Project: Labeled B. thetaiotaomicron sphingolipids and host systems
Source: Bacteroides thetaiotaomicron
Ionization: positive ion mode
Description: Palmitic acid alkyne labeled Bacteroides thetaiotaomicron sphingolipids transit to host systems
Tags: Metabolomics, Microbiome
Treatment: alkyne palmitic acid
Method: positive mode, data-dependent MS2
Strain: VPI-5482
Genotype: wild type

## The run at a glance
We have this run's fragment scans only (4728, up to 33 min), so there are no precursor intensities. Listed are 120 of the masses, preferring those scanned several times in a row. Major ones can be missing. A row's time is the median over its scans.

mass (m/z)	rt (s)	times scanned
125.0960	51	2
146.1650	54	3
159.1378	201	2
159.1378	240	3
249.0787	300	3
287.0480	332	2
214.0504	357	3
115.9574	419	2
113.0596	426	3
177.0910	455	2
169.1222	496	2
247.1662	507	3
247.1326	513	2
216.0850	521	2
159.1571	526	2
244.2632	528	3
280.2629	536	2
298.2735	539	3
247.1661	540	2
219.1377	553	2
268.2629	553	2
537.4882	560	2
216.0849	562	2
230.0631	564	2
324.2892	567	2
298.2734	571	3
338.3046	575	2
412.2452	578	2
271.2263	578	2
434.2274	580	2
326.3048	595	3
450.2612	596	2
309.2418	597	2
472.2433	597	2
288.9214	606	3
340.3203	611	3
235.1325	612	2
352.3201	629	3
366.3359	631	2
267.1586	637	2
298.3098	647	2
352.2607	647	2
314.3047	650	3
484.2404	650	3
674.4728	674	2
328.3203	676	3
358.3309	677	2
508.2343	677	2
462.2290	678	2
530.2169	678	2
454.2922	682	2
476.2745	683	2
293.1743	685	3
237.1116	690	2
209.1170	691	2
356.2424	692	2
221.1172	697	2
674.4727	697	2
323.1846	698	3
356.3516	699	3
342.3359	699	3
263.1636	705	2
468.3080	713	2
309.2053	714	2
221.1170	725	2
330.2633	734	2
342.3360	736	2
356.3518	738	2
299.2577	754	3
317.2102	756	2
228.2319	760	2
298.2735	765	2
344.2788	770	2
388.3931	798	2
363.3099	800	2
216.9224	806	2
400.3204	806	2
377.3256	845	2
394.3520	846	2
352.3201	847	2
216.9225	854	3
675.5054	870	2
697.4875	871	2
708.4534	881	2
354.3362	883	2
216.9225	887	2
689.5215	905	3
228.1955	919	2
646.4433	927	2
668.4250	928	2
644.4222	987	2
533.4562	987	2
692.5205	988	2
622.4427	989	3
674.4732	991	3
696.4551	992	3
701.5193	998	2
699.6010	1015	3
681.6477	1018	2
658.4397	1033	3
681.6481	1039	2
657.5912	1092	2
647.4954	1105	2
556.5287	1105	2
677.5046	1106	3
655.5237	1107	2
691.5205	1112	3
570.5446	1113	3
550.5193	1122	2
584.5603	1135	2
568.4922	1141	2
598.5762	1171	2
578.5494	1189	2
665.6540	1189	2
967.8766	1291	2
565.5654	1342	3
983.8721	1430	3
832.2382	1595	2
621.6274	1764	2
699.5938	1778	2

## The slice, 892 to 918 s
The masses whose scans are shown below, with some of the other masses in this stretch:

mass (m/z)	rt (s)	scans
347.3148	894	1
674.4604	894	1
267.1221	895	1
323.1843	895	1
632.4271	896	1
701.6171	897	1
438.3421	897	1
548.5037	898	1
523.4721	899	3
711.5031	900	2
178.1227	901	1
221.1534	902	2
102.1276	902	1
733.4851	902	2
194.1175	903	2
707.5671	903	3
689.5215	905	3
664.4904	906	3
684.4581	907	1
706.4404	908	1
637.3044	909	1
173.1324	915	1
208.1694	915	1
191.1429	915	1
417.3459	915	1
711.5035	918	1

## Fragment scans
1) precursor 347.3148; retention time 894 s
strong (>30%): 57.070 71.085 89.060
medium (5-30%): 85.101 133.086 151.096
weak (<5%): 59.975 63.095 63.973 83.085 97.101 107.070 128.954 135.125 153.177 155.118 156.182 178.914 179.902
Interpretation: [M+H]+ of C20H42O4; probably 2-[2-(2-tetradecoxyethoxy)ethoxy]ethanol, CCCCCCCCCCCCCCOCCOCCOCCO or a near isomer.
Assigned peaks:
57.070 = C4H9+
71.085 = C5H11+
85.101 = C6H13+
97.101 = C7H13+
107.070 = C4H11O3+
151.096 = C6H15O4+

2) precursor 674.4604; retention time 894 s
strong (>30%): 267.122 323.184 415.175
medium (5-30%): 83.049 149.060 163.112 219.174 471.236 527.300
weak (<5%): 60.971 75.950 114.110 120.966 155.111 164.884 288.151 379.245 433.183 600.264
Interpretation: [M+NH4]+ of C39H60O8, probably CC(C)(C)c1cc(CCC(=O)OCC(CO)(CO)COC(=O)CCc2cc(C(C)(C)C)c(O)c(C(C)(C)C)c2)cc(C(C)(C)C)c1O.
Chance of each structure for C39H60O8 [M+NH4]+:
CC(C)(C)c1cc(CCC(=O)OCC(CO)(CO)COC(=O)CCc2cc(C(C)(C)C)c(O)c(C(C)(C)C)c2)cc(C(C)(C)C)c1O, p=76%
other, p=24%
Assigned peaks:
83.049 = C5H7O+
149.060 = C9H9O2+
163.112 = C11H15O+
219.174 = C15H23O+
267.122 = C14H19O5+
323.184 = C18H27O5+

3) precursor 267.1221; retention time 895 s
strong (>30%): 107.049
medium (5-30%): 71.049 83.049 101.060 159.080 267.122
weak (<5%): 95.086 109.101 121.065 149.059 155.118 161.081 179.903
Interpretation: Composition C14H19O5+; not identified further.
Assigned peaks:
71.049 = C4H7O+
83.049 = C5H7O+
101.060 = C5H9O2+
107.049 = C7H7O+
121.065 = C8H9O+
159.080 = C11H11O+
267.122 = C14H19O5+ (precursor)

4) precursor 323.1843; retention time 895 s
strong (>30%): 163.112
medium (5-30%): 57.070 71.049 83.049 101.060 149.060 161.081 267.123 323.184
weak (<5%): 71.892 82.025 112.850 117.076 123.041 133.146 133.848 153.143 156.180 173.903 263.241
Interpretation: Ion formula probably C18H27O5+.
Chance of each structure for C18H26O5 [M+H]+:
CC(C)(C)c1cc(CCC(=O)OCC2(CO)COC2)ccc1O (in silico), p=14%
other, p=86%
Assigned peaks:
57.070 = C4H9+
71.049 = C4H7O+
83.049 = C5H7O+
101.060 = C5H9O2+
149.060 = C9H9O2+
161.081 = C7H13O4+
163.112 = C11H15O+
267.123 = C14H19O5+ (C4H8 lost)
323.184 = C18H27O5+ (precursor)

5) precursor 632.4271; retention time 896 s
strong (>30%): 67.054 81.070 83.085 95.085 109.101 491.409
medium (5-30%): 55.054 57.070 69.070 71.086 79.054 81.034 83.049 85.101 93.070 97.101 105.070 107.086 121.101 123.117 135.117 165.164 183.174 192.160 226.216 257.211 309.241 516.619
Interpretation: PE 28:2, C33H62NO8P, [M+H]+; phosphatidylethanolamine by its class-specific fragments. Only the total of carbons and double bonds is known.
Assigned peaks:
55.054 = C4H7+
57.070 = C4H9+
67.054 = C5H7+
69.070 = C5H9+
71.086 = C5H11+
79.054 = C6H7+
81.034 = C5H5O+
81.070 = C6H9+
83.049 = C5H7O+
83.085 = C6H11+
85.101 = C6H13+
93.070 = C7H9+
95.085 = C7H11+
97.101 = C7H13+
105.070 = C8H9+
107.086 = C8H11+
109.101 = C8H13+
121.101 = C9H13+
123.117 = C9H15+
135.117 = C10H15+
165.164 = C12H21+
183.174 = C12H23O+
192.160 = C9H22NO3+
226.216 = C14H28NO+
257.211 = C15H29O3+
309.241 = C19H33O3+
491.409 = C31H55O4+

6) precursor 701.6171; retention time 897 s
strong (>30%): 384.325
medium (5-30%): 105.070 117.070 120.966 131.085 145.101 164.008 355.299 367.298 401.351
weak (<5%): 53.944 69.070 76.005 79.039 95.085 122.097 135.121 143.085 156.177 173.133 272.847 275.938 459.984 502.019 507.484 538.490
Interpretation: Ion formula probably C44H81N2O4+.
Chance of each structure for C44H80N2O4 [M+H]+:
CCCCCCC(O)CCCCCCCCCCC(=O)NCc1cccc(CNC(=O)CCCCCCCCCCC(O)CCCCCC)c1, p=52%
other, p=48%
Assigned peaks:
95.085 = C7H11+
105.070 = C8H9+
117.070 = C9H9+
131.085 = C10H11+
143.085 = C11H11+
145.101 = C11H13+
355.299 = C25H39O+
367.298 = C26H39O+
384.325 = C26H42NO+
401.351 = C26H45N2O+

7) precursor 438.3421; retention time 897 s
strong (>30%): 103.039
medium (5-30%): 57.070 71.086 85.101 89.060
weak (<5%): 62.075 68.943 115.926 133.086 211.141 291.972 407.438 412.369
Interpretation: Ion C22H48NO7+, likely [M+NH4]+ of C22H44O7; structure open.
Assigned peaks:
57.070 = C4H9+
71.086 = C5H11+
85.101 = C6H13+
89.060 = C4H9O2+
103.039 = C4H7O3+

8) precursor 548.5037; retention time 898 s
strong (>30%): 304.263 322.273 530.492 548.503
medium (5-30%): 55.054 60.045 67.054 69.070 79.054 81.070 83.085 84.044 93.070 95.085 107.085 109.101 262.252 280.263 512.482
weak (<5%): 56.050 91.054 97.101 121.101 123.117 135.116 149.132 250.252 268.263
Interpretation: Ion formula probably C35H66NO3+.
Assigned peaks:
55.054 = C4H7+
60.045 = C2H6NO+
67.054 = C5H7+
69.070 = C5H9+
79.054 = C6H7+
81.070 = C6H9+
83.085 = C6H11+
84.044 = C4H6NO+
93.070 = C7H9+
95.085 = C7H11+
97.101 = C7H13+
107.085 = C8H11+
109.101 = C8H13+
121.101 = C9H13+
135.116 = C10H15+
262.252 = C18H32N+
268.263 = C17H34NO+
280.263 = C18H34NO+
304.263 = C20H34NO+
322.273 = C20H36NO2+
512.482 = C35H62NO+ (2 H2O lost)
530.492 = C35H64NO2+ (H2O lost)
548.503 = C35H66NO3+ (precursor)

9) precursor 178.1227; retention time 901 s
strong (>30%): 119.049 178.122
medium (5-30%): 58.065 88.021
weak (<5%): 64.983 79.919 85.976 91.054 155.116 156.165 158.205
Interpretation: Ion formula probably C11H16NO+. This spectrum alone may not be enough to confirm it.
Chance of each structure for C11H16NO [M]+:
trimethyl(phenacyl)azanium, C[N+](C)(C)CC(=O)c1ccccc1, p=28%
(2-formylphenyl)methyl-trimethylazanium, C[N+](C)(C)Cc1ccccc1C=O, p=17%
(3-formylphenyl)methyl-trimethylazanium, C[N+](C)(C)Cc1cccc(C=O)c1, p=5%
[(E)-2-(4-hydroxyphenyl)ethenyl]-trimethylazanium, C[N+](C)(C)C=Cc1ccc(O)cc1, p=4%
other, p=46%
Assigned peaks:
58.065 = C3H8N+
91.054 = C7H7+ (C4H9NO lost)
119.049 = C8H7O+ (C3H9N lost)
178.122 = C11H16NO+ (precursor)

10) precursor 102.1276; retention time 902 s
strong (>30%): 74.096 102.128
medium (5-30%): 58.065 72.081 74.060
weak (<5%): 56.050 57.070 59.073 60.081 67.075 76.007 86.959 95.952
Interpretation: Ion C6H16N+, likely [M+H]+ of C6H15N; structure open.
Chance of each structure for C6H15N [M+H]+:
Triethylamine, CCN(CC)CC, p=44%
other, p=56%
Assigned peaks:
58.065 = C3H8N+ (C3H8 lost)
60.081 = C3H10N+ (C3H6 lost)
72.081 = C4H10N+ (C2H6 lost)
74.096 = C4H12N+ (C2H4 lost)
102.128 = C6H16N+ (precursor)

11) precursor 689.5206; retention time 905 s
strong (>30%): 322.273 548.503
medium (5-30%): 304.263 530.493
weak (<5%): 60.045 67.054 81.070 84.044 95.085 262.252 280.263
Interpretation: Likely the lipid PE-Cer 35:2;O3 (C37H73N2O7P, [M+H]+).
Assigned peaks:
262.252 = C18H32N+
304.263 = C20H34NO+
322.273 = C20H36NO2+
530.493 = C35H64NO2+
548.503 = C35H66NO3+

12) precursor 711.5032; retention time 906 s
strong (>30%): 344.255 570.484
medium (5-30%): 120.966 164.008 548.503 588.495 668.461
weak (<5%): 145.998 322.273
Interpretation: Elutes with scan 11, and the two masses fit one molecule, C37H73N2O7P, as [M+H]+ there and [M+Na]+ here. Likely the lipid PE-Cer 35:2;O3 (C37H73N2O7P, [M+Na]+). Another ion of the same compound would help confirm this.
Assigned peaks:
164.008 = C2H8NNaO4P+
344.255 = C20H35NNaO2+
548.503 = C35H66NO3+
570.484 = C35H65NNaO3+
588.495 = C35H67NNaO4+
668.461 = C35H68NNaO7P+ (C2H5N lost)

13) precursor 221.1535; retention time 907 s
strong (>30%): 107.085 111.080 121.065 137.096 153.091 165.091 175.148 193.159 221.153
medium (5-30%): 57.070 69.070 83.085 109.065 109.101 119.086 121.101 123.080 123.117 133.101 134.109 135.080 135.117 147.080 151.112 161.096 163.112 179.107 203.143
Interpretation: Composition C14H21O2+; not identified further.
Assigned peaks:
57.070 = C4H9+
69.070 = C5H9+
83.085 = C6H11+
107.085 = C8H11+
109.065 = C7H9O+
109.101 = C8H13+
111.080 = C7H11O+
119.086 = C9H11+
121.065 = C8H9O+
121.101 = C9H13+
123.080 = C8H11O+ (C6H10O lost)
123.117 = C9H15+ (C5H6O2 lost)
133.101 = C10H13+ (C4H8O2 lost)
134.109 = C10H14+•
135.080 = C9H11O+ (C5H10O lost)
135.117 = C10H15+ (C4H6O2 lost)
137.096 = C9H13O+ (C5H8O lost)
147.080 = C10H11O+ (C4H10O lost)
151.112 = C10H15O+ (C4H6O lost)
153.091 = C9H13O2+ (C5H8 lost)
161.096 = C11H13O+ (C3H8O lost)
163.112 = C11H15O+ (C3H6O lost)
165.091 = C10H13O2+ (C4H8 lost)
175.148 = C13H19+ (CH2O2 lost)
179.107 = C11H15O2+ (C3H6 lost)
193.159 = C13H21O+ (CO lost)
203.143 = C14H19O+ (H2O lost)
221.153 = C14H21O2+ (precursor)

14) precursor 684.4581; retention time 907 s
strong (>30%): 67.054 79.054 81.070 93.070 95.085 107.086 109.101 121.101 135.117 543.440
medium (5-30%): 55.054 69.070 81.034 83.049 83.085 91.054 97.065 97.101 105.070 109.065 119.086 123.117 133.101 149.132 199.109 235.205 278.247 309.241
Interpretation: Fragments are those of a phosphatidylethanolamine. Mass fits PE 32:4, C37H66NO8P, as [M+H]+. Sum composition; the individual chains are not resolved.
Assigned peaks:
55.054 = C4H7+
67.054 = C5H7+
69.070 = C5H9+
79.054 = C6H7+
81.034 = C5H5O+
81.070 = C6H9+
83.049 = C5H7O+
83.085 = C6H11+
91.054 = C7H7+
93.070 = C7H9+
95.085 = C7H11+
97.065 = C6H9O+
97.101 = C7H13+
105.070 = C8H9+
107.086 = C8H11+
109.065 = C7H9O+
109.101 = C8H13+
119.086 = C9H11+
121.101 = C9H13+
123.117 = C9H15+
133.101 = C10H13+
135.117 = C10H15+
149.132 = C11H17+
199.109 = C7H20O4P+
235.205 = C16H27O+
278.247 = C18H32NO+
309.241 = C19H33O3+
543.440 = C35H59O4+

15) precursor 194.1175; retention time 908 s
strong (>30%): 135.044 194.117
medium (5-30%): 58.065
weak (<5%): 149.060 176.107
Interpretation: Ion formula probably C11H16NO2+.
Chance of each structure for C11H16NO2 [M]+:
(3-carboxyphenyl)methyl-trimethylazanium, C[N+](C)(C)Cc1cccc(C(=O)O)c1, p=28%
(4-carboxyphenyl)methyl-trimethylazanium, C[N+](C)(C)Cc1ccc(C(=O)O)cc1, p=5%
other, p=67%
Assigned peaks:
58.065 = C3H8N+
135.044 = C8H7O2+ (C3H9N lost)
194.117 = C11H16NO2+ (precursor)

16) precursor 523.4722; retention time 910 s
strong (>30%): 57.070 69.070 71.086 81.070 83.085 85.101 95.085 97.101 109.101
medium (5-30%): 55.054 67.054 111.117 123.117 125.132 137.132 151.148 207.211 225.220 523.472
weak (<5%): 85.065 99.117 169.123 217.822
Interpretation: Composition C33H63O4+; not identified further.
Assigned peaks:
55.054 = C4H7+
57.070 = C4H9+
67.054 = C5H7+
69.070 = C5H9+
71.086 = C5H11+
81.070 = C6H9+
83.085 = C6H11+
85.101 = C6H13+
95.085 = C7H11+
97.101 = C7H13+
109.101 = C8H13+
111.117 = C8H15+
123.117 = C9H15+
125.132 = C9H17+
137.132 = C10H17+
151.148 = C11H19+
207.211 = C15H27+
225.220 = C15H29O+
523.472 = C33H63O4+ (precursor)

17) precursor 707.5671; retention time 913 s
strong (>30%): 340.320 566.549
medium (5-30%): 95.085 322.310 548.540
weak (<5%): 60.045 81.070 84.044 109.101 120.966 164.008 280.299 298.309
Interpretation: Ion C38H80N2O7P+, likely [M+H]+ of C38H79N2O7P; structure open.
Assigned peaks:
81.070 = C6H9+
95.085 = C7H11+
322.310 = C21H40NO+
340.320 = C21H42NO2+
548.540 = C36H70NO2+
566.549 = C36H72NO3+

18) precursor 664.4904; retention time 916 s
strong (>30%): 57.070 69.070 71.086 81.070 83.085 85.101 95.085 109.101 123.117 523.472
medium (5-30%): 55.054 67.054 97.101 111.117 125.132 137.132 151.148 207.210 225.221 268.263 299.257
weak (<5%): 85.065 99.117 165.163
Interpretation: Lipid: PE 30:0 (C35H70NO8P, [M+H]+). Sum composition; the individual chains are not resolved.
Assigned peaks:
55.054 = C4H7+
57.070 = C4H9+
67.054 = C5H7+
69.070 = C5H9+
71.086 = C5H11+
81.070 = C6H9+
83.085 = C6H11+
85.101 = C6H13+
95.085 = C7H11+
97.101 = C7H13+
109.101 = C8H13+
111.117 = C8H15+
123.117 = C9H15+
125.132 = C9H17+
137.132 = C10H17+
151.148 = C11H19+
207.210 = C15H27+
225.221 = C15H29O+
268.263 = C17H34NO+
299.257 = C18H35O3+
523.472 = C33H63O4+

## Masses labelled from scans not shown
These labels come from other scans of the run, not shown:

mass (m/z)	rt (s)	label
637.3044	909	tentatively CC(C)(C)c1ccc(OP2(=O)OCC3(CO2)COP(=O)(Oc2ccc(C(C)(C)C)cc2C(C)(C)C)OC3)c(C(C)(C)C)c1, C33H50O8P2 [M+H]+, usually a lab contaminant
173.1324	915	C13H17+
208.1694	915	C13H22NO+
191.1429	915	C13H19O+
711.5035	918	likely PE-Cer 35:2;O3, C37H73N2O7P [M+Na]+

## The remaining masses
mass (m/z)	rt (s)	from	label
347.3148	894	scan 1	likely 2-[2-(2-tetradecoxyethoxy)ethoxy]ethanol or an isomer, C20H42O4 [M+H]+, usually a lab contaminant
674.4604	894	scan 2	likely CC(C)(C)c1cc(CCC(=O)OCC(CO)(CO)COC(=O)CCc2cc(C(C)(C)C)c(O)c(C(C)(C)C)c2)cc(C(C)(C)C)c1O, C39H60O8 [M+NH4]+, usually a lab contaminant
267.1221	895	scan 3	C14H19O5+
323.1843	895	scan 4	tentatively C18H27O5+
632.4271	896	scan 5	PE 28:2, C33H62NO8P [M+H]+
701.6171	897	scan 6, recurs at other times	tentatively C44H81N2O4+ (perhaps background, or a peak's tail)
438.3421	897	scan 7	probably C22H44O7 [M+NH4]+
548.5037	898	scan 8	tentatively C35H66NO3+
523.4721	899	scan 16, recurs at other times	C33H63O4+ (perhaps background, or a peak's tail)
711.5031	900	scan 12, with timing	probably [M+Na]+ of the molecule that gives 689.5215 (likely PE-Cer 35:2;O3)
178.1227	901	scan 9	tentatively C11H16NO+
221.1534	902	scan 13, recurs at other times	C14H21O2+ (perhaps background, or a peak's tail)
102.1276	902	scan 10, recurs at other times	probably C6H15N [M+H]+ (perhaps background, or a peak's tail)
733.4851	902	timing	probably [M+2Na-H]+ of the molecule that gives 689.5215 (likely PE-Cer 35:2;O3)
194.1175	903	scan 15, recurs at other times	tentatively C11H16NO2+ (perhaps background, or a peak's tail)
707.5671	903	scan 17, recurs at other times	probably C38H79N2O7P [M+H]+ (perhaps background, or a peak's tail)
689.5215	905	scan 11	likely PE-Cer 35:2;O3, C37H73N2O7P [M+H]+
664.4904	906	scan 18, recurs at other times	PE 30:0, C35H70NO8P [M+H]+ (perhaps background, or a peak's tail)
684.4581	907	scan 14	PE 32:4, C37H66NO8P [M+H]+
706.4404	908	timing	probably [M+Na]+ of the molecule that gives 684.4581 (PE 32:4)
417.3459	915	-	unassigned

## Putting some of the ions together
- At 905 s, 3 masses probably come from one molecule, likely PE-Cer 35:2;O3 (C37H73N2O7P): 689.5215 [M+H]+, 711.5031 [M+Na]+ and 733.4851 [M+2Na-H]+.
- At 907 s, 2 masses probably come from one molecule, PE 32:4 (C37H66NO8P): 684.4581 [M+H]+ and 706.4404 [M+Na]+.